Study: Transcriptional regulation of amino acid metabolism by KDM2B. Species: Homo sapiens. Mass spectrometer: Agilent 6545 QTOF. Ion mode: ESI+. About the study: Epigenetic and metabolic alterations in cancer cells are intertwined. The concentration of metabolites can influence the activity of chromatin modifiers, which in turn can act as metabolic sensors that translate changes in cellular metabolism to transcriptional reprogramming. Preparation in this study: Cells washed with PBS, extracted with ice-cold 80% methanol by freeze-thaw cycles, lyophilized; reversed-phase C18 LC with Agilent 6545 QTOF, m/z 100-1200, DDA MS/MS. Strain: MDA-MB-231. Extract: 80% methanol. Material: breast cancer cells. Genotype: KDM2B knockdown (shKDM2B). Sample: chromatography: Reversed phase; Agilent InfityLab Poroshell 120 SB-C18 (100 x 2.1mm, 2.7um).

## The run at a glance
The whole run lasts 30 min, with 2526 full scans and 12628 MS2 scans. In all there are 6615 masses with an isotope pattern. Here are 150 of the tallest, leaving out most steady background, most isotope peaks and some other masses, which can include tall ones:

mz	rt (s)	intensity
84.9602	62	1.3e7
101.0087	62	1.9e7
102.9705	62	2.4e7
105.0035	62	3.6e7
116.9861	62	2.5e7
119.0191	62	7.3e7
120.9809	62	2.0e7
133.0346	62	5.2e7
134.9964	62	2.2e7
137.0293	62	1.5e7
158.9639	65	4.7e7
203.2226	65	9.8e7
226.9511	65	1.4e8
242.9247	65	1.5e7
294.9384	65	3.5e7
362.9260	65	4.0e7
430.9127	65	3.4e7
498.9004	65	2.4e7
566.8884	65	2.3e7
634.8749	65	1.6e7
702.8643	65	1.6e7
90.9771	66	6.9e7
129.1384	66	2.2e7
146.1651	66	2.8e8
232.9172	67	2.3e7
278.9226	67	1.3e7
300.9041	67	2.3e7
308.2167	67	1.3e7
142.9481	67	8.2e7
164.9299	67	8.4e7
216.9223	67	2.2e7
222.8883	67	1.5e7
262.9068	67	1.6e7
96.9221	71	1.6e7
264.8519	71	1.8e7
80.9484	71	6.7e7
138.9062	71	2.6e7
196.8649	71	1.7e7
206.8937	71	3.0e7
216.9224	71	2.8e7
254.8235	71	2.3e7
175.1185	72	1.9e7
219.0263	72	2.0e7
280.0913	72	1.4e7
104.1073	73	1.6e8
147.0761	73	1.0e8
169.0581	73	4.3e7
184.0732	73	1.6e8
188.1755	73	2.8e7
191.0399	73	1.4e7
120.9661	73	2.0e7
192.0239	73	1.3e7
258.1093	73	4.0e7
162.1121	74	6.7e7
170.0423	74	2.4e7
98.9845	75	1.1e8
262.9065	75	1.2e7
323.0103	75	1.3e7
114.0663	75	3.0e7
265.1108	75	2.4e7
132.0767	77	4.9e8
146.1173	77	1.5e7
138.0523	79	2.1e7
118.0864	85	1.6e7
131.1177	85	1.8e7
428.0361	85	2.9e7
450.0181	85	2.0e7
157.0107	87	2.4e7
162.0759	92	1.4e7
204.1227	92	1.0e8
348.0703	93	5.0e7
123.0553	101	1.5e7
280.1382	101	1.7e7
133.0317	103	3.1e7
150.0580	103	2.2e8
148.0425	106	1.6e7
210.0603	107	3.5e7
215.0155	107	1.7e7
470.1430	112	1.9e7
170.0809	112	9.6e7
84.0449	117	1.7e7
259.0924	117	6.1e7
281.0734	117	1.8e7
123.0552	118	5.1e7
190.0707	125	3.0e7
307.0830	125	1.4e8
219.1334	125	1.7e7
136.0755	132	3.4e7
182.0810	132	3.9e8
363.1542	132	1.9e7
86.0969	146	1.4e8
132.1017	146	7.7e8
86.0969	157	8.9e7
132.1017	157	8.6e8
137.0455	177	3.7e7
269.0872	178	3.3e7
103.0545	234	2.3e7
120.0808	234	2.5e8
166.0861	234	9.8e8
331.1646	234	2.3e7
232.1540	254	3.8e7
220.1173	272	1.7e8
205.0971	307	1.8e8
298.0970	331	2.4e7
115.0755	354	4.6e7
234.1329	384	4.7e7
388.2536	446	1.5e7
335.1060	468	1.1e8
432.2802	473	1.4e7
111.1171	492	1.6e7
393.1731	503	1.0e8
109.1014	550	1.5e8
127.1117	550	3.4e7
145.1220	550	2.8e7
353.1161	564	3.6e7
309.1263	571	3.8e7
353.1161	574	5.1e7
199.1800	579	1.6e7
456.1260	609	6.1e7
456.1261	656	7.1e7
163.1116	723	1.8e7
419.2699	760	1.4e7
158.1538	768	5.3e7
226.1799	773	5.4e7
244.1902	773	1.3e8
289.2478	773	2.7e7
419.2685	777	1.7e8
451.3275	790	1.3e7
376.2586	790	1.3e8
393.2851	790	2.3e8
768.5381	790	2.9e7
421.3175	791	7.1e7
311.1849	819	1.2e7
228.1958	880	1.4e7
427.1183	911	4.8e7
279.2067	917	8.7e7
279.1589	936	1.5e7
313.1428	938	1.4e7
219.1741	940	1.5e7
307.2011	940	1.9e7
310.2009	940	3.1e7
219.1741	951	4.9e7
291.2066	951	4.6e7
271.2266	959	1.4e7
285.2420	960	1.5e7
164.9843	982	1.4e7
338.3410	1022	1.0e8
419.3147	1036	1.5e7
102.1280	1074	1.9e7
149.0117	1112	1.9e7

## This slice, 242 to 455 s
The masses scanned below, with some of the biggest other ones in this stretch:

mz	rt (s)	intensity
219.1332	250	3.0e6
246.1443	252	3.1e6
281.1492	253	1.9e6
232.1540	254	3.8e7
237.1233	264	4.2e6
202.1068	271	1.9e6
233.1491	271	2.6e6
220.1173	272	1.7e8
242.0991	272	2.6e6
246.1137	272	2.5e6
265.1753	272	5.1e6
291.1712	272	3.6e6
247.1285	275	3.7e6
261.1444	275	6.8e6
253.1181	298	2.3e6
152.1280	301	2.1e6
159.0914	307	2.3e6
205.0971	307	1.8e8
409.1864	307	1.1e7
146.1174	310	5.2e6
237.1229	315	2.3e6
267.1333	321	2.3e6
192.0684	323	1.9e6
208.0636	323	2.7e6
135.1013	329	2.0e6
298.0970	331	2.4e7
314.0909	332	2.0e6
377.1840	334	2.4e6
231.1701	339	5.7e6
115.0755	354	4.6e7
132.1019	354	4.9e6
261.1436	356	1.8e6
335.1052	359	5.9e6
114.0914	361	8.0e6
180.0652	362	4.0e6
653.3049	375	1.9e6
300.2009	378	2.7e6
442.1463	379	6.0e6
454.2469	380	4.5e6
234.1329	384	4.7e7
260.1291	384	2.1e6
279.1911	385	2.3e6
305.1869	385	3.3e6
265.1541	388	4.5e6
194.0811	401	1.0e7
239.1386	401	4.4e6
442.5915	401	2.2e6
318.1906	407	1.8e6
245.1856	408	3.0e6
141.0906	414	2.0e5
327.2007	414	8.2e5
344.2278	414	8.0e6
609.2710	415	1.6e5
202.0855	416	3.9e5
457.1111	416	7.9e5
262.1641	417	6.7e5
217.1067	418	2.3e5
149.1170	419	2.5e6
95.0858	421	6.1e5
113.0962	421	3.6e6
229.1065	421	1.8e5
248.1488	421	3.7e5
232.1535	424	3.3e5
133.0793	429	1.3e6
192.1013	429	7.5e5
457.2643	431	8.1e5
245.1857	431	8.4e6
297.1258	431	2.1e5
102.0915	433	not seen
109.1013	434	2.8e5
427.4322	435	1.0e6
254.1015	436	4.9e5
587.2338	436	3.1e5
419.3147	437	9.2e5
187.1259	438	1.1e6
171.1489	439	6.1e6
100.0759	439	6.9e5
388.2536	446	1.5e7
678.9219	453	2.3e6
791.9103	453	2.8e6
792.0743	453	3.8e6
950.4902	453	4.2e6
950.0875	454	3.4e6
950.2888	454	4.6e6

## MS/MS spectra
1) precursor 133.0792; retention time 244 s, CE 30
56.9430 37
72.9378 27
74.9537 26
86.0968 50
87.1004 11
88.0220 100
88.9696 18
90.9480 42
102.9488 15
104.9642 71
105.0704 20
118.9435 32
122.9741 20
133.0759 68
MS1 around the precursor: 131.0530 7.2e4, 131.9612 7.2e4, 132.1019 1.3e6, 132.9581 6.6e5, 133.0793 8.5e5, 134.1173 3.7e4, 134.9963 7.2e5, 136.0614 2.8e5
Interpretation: Losses from the precursor: C2H7N to 88.0220. By mass alone: 86.0968 C5H12N+. Possible markers: 86.0968 (leucine or isoleucine immonium).

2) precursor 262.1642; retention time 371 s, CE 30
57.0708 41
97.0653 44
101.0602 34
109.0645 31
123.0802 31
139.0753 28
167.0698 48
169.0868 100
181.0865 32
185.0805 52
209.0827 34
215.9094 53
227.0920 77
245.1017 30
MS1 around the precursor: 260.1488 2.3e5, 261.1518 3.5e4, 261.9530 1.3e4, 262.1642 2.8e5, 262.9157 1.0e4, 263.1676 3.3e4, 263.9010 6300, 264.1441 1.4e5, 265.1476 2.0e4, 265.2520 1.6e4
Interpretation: Ion C12H24NO5+, likely [M+NH4]+ of C12H20O5; structure open. Estimated probability 0.76.
Fragment ions: m/z 57.0708 C4H9+; m/z 97.0653 C6H9O+; m/z 101.0602 C5H9O2+; m/z 109.0645 C7H9O+; m/z 123.0802 C8H11O+; m/z 139.0753 C8H11O2+; m/z 169.0868 C9H13O3+; m/z 181.0865 C10H13O3+; m/z 185.0805 C9H13O4+

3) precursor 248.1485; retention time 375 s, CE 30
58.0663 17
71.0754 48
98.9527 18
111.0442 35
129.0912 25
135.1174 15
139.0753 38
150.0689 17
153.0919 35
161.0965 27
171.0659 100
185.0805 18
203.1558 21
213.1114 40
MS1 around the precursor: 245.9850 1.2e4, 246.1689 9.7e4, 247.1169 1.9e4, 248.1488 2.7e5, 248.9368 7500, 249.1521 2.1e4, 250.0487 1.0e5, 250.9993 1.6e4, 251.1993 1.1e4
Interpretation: Ion C11H22NO5+, likely [M+NH4]+ of C11H18O5; structure open. A better scan would help confirm this. Estimated probability 0.85.
Fragment ions: m/z 111.0442 C6H7O2+; m/z 129.0912 C7H13O2+; m/z 135.1174 C10H15+; m/z 139.0753 C8H11O2+; m/z 150.0689 C9H10O2+•; m/z 153.0919 C9H13O2+; m/z 171.0659 C8H11O4+; m/z 185.0805 C9H13O4+

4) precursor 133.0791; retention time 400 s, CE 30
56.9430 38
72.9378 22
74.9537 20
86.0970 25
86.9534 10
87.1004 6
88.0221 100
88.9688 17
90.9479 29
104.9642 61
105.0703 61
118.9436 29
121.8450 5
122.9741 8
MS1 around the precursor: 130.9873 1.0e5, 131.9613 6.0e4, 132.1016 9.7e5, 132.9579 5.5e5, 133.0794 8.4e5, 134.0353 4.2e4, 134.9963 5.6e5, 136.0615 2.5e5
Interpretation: Tentative composition C5H13N2S+. Some main peaks are unassigned, so the spectrum may be mixed.

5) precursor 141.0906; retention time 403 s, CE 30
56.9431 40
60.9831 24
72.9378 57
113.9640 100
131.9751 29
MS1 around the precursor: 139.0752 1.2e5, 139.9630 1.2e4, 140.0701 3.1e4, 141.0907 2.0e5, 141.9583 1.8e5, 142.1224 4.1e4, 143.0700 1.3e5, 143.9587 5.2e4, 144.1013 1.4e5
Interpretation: Tentative composition C8H13O2+. Some main peaks are unassigned, so the spectrum may be mixed.

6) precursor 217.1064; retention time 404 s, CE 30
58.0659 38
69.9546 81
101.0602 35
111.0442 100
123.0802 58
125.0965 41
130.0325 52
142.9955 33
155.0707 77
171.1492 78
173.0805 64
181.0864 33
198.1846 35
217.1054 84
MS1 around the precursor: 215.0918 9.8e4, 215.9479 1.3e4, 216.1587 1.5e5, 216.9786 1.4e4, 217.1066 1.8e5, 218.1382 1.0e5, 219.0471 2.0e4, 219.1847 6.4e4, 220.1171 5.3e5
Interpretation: Losses from the precursor: 2 H2O to 181.0864. By mass alone: 155.0707 C8H11O3+, 125.0965 C8H13O+, 111.0442 C6H7O2+, 101.0602 C5H9O2+.

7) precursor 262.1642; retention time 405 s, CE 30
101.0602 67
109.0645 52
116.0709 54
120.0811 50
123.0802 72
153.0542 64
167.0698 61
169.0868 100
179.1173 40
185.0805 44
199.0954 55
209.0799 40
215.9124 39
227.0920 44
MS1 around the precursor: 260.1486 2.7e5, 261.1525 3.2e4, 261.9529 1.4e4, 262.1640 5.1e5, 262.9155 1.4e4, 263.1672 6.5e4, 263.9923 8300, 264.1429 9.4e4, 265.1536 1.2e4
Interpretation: Ion formula C12H24NO5+; adduct and structure open. Estimated probability 0.94.
Fragment ions: m/z 101.0602 C5H9O2+; m/z 109.0645 C7H9O+; m/z 123.0802 C8H11O+; m/z 169.0868 C9H13O3+; m/z 185.0805 C9H13O4+

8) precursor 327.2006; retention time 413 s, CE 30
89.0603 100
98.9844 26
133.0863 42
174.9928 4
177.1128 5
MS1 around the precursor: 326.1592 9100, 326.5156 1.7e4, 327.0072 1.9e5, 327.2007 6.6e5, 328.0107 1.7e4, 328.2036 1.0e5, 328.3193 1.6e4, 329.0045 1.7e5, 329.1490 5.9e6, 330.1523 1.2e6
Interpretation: Best structure, with high confidence: heptaethylene glycol, OCCOCCOCCOCCOCCOCCOCCO (C14H30O8, [M+H]+). Estimated probability 0.96.
Chance of each structure for C14H30O8 [M+H]+: heptaethylene glycol, OCCOCCOCCOCCOCCOCCOCCO 96%; something else 4%
Fragment ions: m/z 89.0603 C4H9O2+ from *CCOCCO; m/z 133.0863 C6H13O3+ from *CCOCCOCCO; m/z 177.1128 C8H17O4+ from *CCOCCOCCOCCO

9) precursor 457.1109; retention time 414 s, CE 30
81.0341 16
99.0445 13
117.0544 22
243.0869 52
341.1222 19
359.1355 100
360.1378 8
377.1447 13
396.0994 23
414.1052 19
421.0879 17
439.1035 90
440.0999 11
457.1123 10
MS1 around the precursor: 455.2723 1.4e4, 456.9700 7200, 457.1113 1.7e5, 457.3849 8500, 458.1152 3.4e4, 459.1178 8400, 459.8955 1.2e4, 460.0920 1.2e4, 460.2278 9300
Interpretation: Putatively flavin mononucleotide (C17H21N4O9P, [M+H]+): Cc1cc2nc3c(=O)[nH]c(=O)nc-3n(CC(O)C(O)C(O)COP(=O)(O)O)c2cc1C A positional isomer or stereoisomer could give the same spectrum.
Fragment ions: m/z 81.0341 C5H5O+; m/z 99.0445 C5H7O2+; m/z 117.0544 C5H9O3+; m/z 359.1355 C17H19N4O5+; m/z 439.1035 C17H20N4O8P+; m/z 457.1123 precursor

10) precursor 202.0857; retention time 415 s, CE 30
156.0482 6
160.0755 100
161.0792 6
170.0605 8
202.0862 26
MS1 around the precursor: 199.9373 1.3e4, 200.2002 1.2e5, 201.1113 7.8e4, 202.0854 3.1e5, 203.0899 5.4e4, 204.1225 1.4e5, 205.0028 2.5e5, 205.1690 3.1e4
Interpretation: Ion formula C12H12NO2+; adduct and structure open. Estimated probability 0.99.
Fragment ions: m/z 160.0755 C10H10NO+; m/z 170.0605 C11H8NO+; m/z 202.0862 precursor

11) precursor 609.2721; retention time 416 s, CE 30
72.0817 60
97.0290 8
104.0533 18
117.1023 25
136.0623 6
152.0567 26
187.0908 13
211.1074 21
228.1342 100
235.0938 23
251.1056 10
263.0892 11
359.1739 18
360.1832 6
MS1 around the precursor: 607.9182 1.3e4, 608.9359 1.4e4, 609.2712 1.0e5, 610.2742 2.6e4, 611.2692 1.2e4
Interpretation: By mass alone: 136.0623 C5H6N5+, 117.1023 C5H13N2O+, 97.0290 C5H5O2+.

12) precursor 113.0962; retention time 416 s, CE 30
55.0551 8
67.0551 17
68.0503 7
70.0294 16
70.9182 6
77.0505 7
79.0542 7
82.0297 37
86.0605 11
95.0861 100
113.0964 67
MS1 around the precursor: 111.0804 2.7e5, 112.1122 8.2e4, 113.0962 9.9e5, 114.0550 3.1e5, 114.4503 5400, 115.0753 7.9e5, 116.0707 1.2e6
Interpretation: Ion C7H13O+, likely [M+H]+ of C7H12O; structure open. Estimated probability 0.98.
Chance of each structure for C7H12O [M+H]+: 2-methylcyclohexanone, CC1CCCCC1=O 32%; Cyclohexanecarboxaldehyde, O=CC1CCCCC1 9%; something else 59%
Fragment ions: m/z 55.0551 C4H7+; m/z 67.0551 C5H7+; m/z 79.0542 C6H7+; m/z 95.0861 C7H11+; m/z 113.0964 precursor

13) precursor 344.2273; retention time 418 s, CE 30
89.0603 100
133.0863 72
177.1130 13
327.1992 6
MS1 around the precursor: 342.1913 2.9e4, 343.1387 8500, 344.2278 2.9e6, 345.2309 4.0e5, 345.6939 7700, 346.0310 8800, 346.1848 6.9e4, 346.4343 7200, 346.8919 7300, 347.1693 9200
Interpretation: Elutes with scan 8, and together they fit one molecule, C14H30O8, as [M+H]+ there and [M+NH4]+ here. Best structure, with high confidence: heptaethylene glycol, OCCOCCOCCOCCOCCOCCOCCO (C14H30O8, [M+NH4]+). Estimated probability 0.96. Likely class: Organooxygen compounds.
Chance of each structure for C14H30O8 [M+NH4]+: heptaethylene glycol, OCCOCCOCCOCCOCCOCCOCCO 96%; something else 4%
Fragment ions: m/z 89.0603 C4H9O2+ from *CCOCCO; m/z 133.0863 C6H13O3+ from *CCOCCOCCO; m/z 177.1130 C8H17O4+ from *CCOCCOCCOCCO

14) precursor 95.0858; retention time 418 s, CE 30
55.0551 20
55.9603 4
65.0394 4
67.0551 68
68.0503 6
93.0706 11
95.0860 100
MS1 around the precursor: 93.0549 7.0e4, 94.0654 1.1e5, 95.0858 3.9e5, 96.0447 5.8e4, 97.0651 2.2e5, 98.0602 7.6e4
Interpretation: Appears at about the same time as scan 12, and the two masses fit one molecule, C7H12O, as [M+H]+ there and [M+H-H2O]+ here. That would make the ion C7H11+.
Fragment ions: m/z 55.0551 C4H7+; m/z 65.0394 C5H5+; m/z 67.0551 C5H7+; m/z 95.0860 precursor

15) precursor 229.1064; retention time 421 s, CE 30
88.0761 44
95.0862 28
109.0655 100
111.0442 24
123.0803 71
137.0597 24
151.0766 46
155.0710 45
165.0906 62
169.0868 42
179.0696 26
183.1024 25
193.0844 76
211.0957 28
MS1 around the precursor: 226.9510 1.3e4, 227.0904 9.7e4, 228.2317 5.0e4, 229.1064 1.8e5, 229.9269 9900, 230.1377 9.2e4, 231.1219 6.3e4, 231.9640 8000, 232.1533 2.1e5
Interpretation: Losses from the precursor: CH2O2 to 183.1024, C2H4O2 to 169.0868, CH2O2 + H2O to 165.0906. By mass alone: 169.0868 C9H13O3+, 155.0710 C8H11O3+, 111.0442 C6H7O2+, 109.0655 C7H9O+, 95.0862 C7H11+, 88.0761 C4H10NO+.

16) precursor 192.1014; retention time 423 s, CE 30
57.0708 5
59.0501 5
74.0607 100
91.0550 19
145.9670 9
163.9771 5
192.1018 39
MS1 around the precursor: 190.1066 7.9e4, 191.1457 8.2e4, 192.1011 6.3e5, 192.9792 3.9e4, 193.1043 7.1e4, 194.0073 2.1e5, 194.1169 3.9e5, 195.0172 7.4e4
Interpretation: Ion formula C11H14NO2+; adduct and structure open. Estimated probability 0.99.
Fragment ions: m/z 57.0708 C4H9+; m/z 59.0501 C3H7O+; m/z 74.0607 C3H8NO+; m/z 91.0550 C7H7+; m/z 192.1018 precursor

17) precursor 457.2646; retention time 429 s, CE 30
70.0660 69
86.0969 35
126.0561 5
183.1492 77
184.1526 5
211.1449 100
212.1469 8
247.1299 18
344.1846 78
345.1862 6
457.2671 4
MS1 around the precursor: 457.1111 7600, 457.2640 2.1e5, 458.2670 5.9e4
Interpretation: Ion C21H37N4O7+, likely [M+H]+ of C21H36N4O7; structure open. Estimated probability 1.00.
Fragment ions: m/z 70.0660 C4H8N+; m/z 86.0969 C5H12N+; m/z 126.0561 C6H8NO2+; m/z 183.1492 C10H19N2O+; m/z 211.1449 C11H19N2O2+; m/z 247.1299 C10H19N2O5+; m/z 457.2671 precursor

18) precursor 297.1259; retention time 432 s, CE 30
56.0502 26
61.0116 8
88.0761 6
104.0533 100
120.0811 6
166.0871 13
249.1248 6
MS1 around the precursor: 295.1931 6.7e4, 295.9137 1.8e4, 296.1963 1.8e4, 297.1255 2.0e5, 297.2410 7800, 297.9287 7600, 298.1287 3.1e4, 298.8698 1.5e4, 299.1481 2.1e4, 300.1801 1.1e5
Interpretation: [M+H]+ of C14H20N2O3S. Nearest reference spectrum H-Met-Phe-OH, CSCCC(N)C(=O)NC(Cc1ccccc1)C(=O)O; the fit is partial, so an isomer is as likely.
Fragment ions: m/z 56.0502 C3H6N+; m/z 61.0116 C2H5S+; m/z 104.0533 C4H10NS+; m/z 120.0811 C8H10N+; m/z 166.0871 C9H12NO2+; m/z 249.1248 C13H17N2O3+

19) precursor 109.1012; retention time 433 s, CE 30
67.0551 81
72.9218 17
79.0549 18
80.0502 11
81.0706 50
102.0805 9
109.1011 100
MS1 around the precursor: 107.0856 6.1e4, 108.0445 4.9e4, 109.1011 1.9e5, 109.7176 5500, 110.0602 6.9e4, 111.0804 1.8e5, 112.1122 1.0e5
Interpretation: Ion formula C8H13+; adduct and structure open. Estimated probability 1.00.
Fragment ions: m/z 67.0551 C5H7+; m/z 79.0549 C6H7+; m/z 81.0706 C6H9+; m/z 109.1011 precursor

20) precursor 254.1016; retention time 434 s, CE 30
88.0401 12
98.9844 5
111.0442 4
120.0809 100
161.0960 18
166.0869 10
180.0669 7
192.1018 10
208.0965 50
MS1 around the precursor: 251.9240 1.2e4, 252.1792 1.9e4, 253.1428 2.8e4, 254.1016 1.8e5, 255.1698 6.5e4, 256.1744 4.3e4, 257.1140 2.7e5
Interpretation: Ion C12H16NO5+, likely [M+H]+ of C12H15NO5; structure open. Estimated probability 0.96. Likely class: Carboxylic acids and derivatives.
Chance of each structure for C12H15NO5 [M+H]+: O=C(NC(Cc1ccccc1)C(=O)O)C(O)CO (in silico) 14%; something else 86%
Fragment ions: m/z 88.0401 C3H6NO2+; m/z 111.0442 C6H7O2+; m/z 120.0809 C8H10N+; m/z 161.0960 C11H13O+; m/z 166.0869 C9H12NO2+; m/z 180.0669 C9H10NO3+; m/z 192.1018 C11H14NO2+; m/z 208.0965 C11H14NO3+

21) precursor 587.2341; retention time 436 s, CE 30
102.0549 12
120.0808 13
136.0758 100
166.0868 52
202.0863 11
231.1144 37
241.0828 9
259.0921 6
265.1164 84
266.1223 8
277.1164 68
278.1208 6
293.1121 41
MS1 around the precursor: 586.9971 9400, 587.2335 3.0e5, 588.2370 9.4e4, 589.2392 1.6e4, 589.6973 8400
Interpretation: Ion formula C28H35N4O10+; adduct and structure open. Estimated probability 0.98.
Fragment ions: m/z 102.0549 C4H8NO2+; m/z 120.0808 C8H10N+; m/z 136.0758 C8H10NO+; m/z 166.0868 C9H12NO2+; m/z 202.0863 C12H12NO2+; m/z 231.1144 C13H15N2O2+; m/z 241.0828 C10H13N2O5+

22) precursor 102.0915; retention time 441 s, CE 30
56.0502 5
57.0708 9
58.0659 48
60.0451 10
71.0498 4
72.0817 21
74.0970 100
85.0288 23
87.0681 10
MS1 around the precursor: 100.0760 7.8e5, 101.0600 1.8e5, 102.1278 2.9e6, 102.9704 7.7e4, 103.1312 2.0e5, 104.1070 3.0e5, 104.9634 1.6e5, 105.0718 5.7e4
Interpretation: Ion formula C5H12NO+; adduct and structure open. Estimated probability 0.93.
Fragment ions: m/z 56.0502 C3H6N+; m/z 57.0708 C4H9+; m/z 58.0659 C3H8N+; m/z 60.0451 C2H6NO+; m/z 71.0498 C4H7O+; m/z 72.0817 C4H10N+; m/z 74.0970 C4H12N+

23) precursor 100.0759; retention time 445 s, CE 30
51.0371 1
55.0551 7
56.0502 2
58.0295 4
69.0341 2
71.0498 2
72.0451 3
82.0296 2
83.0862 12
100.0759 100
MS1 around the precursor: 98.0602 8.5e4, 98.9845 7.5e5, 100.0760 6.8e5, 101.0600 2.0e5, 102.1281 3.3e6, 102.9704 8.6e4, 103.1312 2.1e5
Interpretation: Tentative composition C5H10NO+. Estimated probability 0.85.
Fragment ions: m/z 55.0551 C4H7+; m/z 56.0502 C3H6N+; m/z 58.0295 C2H4NO+; m/z 69.0341 C4H5O+; m/z 71.0498 C4H7O+; m/z 72.0451 C3H6NO+; m/z 100.0759 precursor

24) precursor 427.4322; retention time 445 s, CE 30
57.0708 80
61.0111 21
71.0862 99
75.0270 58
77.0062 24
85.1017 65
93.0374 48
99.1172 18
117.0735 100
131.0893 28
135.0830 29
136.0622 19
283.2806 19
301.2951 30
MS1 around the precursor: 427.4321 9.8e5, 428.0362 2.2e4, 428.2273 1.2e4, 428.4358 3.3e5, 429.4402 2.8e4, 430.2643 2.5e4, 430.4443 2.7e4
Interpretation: By mass alone: 136.0622 C5H6N5+, 99.1172 C7H15+, 85.1017 C6H13+, 71.0862 C5H11+. Possible markers: 136.0622 (protonated adenine).

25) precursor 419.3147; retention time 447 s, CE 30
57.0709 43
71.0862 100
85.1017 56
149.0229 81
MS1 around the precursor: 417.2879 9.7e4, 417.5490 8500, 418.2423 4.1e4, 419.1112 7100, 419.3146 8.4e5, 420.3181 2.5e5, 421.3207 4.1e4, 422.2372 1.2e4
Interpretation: Ion C26H43O4+, likely [M+H]+ of C26H42O4; structure open. The call may need more than this one scan. Estimated probability 0.71.
Fragment ions: m/z 57.0709 C4H9+; m/z 71.0862 C5H11+; m/z 85.1017 C6H13+; m/z 149.0229 C8H5O3+

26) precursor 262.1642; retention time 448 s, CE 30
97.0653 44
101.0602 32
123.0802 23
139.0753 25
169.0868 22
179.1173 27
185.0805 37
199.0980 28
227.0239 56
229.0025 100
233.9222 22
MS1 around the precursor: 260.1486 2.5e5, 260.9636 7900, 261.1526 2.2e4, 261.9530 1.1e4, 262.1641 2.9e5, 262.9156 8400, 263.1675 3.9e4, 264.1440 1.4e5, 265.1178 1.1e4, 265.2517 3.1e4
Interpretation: Tentative composition C12H24NO5+. A better scan would help confirm this. Estimated probability 0.77.
Fragment ions: m/z 97.0653 C6H9O+; m/z 101.0602 C5H9O2+; m/z 123.0802 C8H11O+; m/z 139.0753 C8H11O2+; m/z 169.0868 C9H13O3+; m/z 185.0805 C9H13O4+; m/z 199.0980 C10H15O4+

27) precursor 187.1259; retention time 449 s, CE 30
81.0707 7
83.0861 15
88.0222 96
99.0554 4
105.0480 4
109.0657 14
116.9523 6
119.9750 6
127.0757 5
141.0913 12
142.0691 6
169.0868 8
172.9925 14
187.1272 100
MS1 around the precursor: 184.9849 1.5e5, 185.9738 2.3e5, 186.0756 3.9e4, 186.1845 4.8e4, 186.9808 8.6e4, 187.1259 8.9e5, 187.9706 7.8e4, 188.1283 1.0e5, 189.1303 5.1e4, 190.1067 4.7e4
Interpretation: Ion C9H19N2S+, likely [M+H]+ of C9H18N2S; structure open. Estimated probability 0.73.
Chance of each structure for C9H18N2S [M+H]+: 3-cyclohexyl-1,1-dimethylthiourea, CN(C)C(=S)NC1CCCCC1 45%; something else 55%
Fragment ions: m/z 81.0707 C6H9+; m/z 83.0861 C6H11+; m/z 88.0222 C3H6NS+; m/z 105.0480 C3H9N2S+; m/z 142.0691 C7H12NS+; m/z 187.1272 precursor

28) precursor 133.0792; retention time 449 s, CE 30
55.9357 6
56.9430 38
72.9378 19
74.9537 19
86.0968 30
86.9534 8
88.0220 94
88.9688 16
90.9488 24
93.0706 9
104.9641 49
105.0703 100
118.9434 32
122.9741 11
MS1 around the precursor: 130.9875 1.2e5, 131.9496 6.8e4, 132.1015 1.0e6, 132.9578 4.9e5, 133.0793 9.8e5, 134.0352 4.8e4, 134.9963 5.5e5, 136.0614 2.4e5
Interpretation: Tentative composition C5H13N2S+. Some main peaks are unassigned, so the spectrum may be mixed.

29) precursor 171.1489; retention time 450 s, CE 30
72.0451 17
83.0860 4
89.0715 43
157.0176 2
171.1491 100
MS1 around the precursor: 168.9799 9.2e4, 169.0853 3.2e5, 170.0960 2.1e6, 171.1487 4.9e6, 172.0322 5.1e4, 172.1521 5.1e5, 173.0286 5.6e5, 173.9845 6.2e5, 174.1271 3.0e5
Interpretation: Tentatively 3-Cyclohexyl-1,1-dimethylurea, CN(C)C(=O)NC1CCCCC1 (C9H18N2O, [M+H]+). Estimated probability 0.66.
Chance of each structure for C9H18N2O [M+H]+: 3-Cyclohexyl-1,1-dimethylurea, CN(C)C(=O)NC1CCCCC1 66%; something else 34%
Fragment ions: m/z 72.0451 C3H6NO+; m/z 83.0860 C6H11+; m/z 89.0715 C3H9N2O+; m/z 171.1491 precursor

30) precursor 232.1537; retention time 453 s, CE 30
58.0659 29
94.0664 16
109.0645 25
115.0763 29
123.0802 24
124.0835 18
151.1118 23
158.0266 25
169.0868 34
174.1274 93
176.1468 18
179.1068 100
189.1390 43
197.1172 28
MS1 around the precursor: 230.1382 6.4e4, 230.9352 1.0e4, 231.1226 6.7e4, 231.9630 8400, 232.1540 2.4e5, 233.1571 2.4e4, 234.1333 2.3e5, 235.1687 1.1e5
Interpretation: Ion formula C11H22NO4+; adduct and structure open. Estimated probability 0.90.
Fragment ions: m/z 109.0645 C7H9O+; m/z 115.0763 C6H11O2+; m/z 123.0802 C8H11O+; m/z 151.1118 C10H15O+; m/z 169.0868 C9H13O3+; m/z 179.1068 C11H15O2+; m/z 197.1172 C11H17O3+

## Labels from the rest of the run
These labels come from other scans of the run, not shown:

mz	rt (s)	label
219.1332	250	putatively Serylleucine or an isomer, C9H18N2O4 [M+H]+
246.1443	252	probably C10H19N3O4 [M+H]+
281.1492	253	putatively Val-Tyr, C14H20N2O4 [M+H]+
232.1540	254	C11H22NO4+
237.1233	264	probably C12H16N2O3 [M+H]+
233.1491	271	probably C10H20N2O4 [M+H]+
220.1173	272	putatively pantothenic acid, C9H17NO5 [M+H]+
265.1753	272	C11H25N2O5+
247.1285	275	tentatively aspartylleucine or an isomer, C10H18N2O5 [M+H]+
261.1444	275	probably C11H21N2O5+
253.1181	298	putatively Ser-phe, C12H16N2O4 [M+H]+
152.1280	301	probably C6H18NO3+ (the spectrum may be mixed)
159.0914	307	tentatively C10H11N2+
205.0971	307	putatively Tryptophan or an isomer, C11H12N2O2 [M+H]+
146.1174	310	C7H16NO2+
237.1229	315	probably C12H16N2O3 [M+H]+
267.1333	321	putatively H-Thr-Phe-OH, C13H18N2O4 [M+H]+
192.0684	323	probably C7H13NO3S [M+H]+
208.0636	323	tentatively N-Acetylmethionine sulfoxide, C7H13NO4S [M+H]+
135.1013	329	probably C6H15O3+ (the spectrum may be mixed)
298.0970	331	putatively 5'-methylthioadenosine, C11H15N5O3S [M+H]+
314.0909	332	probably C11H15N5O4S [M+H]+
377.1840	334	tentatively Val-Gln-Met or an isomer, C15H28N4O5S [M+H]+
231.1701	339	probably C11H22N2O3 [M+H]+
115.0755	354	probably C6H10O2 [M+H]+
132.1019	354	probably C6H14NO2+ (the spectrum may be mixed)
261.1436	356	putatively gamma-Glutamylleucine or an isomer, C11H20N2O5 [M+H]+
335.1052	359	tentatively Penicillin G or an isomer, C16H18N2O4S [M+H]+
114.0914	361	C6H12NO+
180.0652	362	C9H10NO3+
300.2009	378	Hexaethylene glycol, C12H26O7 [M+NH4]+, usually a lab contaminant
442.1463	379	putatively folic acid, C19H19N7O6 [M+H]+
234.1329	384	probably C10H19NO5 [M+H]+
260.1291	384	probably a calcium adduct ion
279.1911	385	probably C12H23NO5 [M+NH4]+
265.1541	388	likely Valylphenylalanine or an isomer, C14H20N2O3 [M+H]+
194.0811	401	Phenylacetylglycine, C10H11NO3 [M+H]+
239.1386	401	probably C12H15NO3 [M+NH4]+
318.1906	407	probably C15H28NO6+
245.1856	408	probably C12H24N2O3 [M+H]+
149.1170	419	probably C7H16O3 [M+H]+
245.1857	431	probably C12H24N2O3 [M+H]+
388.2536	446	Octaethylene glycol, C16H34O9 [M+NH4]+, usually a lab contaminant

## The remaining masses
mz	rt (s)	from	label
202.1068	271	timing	probably [M+H-H2O]+ of the molecule that gives 220.1173 (putatively pantothenic acid)
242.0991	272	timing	probably [M+Na]+ of the molecule that gives 220.1173 (putatively pantothenic acid)
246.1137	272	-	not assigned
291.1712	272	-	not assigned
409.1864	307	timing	probably [2M+H]+ of the molecule that gives 205.0971 (putatively Tryptophan or an isomer)
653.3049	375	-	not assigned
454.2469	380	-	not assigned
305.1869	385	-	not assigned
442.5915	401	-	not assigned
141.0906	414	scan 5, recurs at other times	tentatively C8H13O2+ (the spectrum may be mixed) (perhaps background, or a peak's tail)
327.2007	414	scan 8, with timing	probably [M+H]+ of the molecule that gives 344.2278 (heptaethylene glycol), usually a lab contaminant
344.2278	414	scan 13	heptaethylene glycol, C14H30O8 [M+NH4]+, usually a lab contaminant
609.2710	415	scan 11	not assigned
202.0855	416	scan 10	C12H12NO2+
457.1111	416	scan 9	putatively flavin mononucleotide, C17H21N4O9P [M+H]+
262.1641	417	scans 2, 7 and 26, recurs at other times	probably C12H20O5 [M+NH4]+ (perhaps background, or a peak's tail)
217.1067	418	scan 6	not assigned
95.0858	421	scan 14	C7H11+
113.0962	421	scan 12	probably C7H12O [M+H]+
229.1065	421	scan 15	not assigned
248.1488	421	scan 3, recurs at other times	probably C11H18O5 [M+NH4]+ (perhaps background, or a peak's tail)
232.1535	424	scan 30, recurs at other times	C11H22NO4+ (perhaps background, or a peak's tail)
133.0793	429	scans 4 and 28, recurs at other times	tentatively C5H13N2S+ (the spectrum may be mixed) (perhaps background, or a peak's tail)
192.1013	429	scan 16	C11H14NO2+
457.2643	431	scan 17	probably C21H36N4O7 [M+H]+
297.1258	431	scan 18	tentatively H-Met-Phe-OH or an isomer, C14H20N2O3S [M+H]+
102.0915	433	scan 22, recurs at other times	C5H12NO+ (not in the survey scan, so doubtful) (perhaps background, or a peak's tail)
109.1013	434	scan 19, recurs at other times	C8H13+ (perhaps background, or a peak's tail)
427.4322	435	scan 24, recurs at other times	not assigned (perhaps background, or a peak's tail)
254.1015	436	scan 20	probably C12H15NO5 [M+H]+
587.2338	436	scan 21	C28H35N4O10+
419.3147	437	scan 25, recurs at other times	probably C26H42O4 [M+H]+ (perhaps background, or a peak's tail)
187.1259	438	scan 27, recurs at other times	probably C9H18N2S [M+H]+ (perhaps background, or a peak's tail)
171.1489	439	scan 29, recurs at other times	tentatively 3-Cyclohexyl-1,1-dimethylurea, C9H18N2O [M+H]+ (perhaps background, or a peak's tail)
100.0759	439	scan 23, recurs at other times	tentatively C5H10NO+ (perhaps background, or a peak's tail)
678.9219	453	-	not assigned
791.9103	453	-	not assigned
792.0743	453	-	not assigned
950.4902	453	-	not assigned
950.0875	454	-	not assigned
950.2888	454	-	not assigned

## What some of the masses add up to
- At 272 s, 3 masses probably come from one molecule, putatively pantothenic acid (C9H17NO5): 220.1173 [M+H]+, 242.0991 [M+Na]+ and 202.1068 [M+H-H2O]+.
- At 307 s, 2 masses probably come from one molecule, putatively Tryptophan or an isomer (C11H12N2O2): 205.0971 [M+H]+ and 409.1864 [2M+H]+.
- At 414 s, 2 masses probably come from one molecule, heptaethylene glycol (C14H30O8), usually a lab contaminant: 344.2278 [M+NH4]+ and 327.2007 [M+H]+.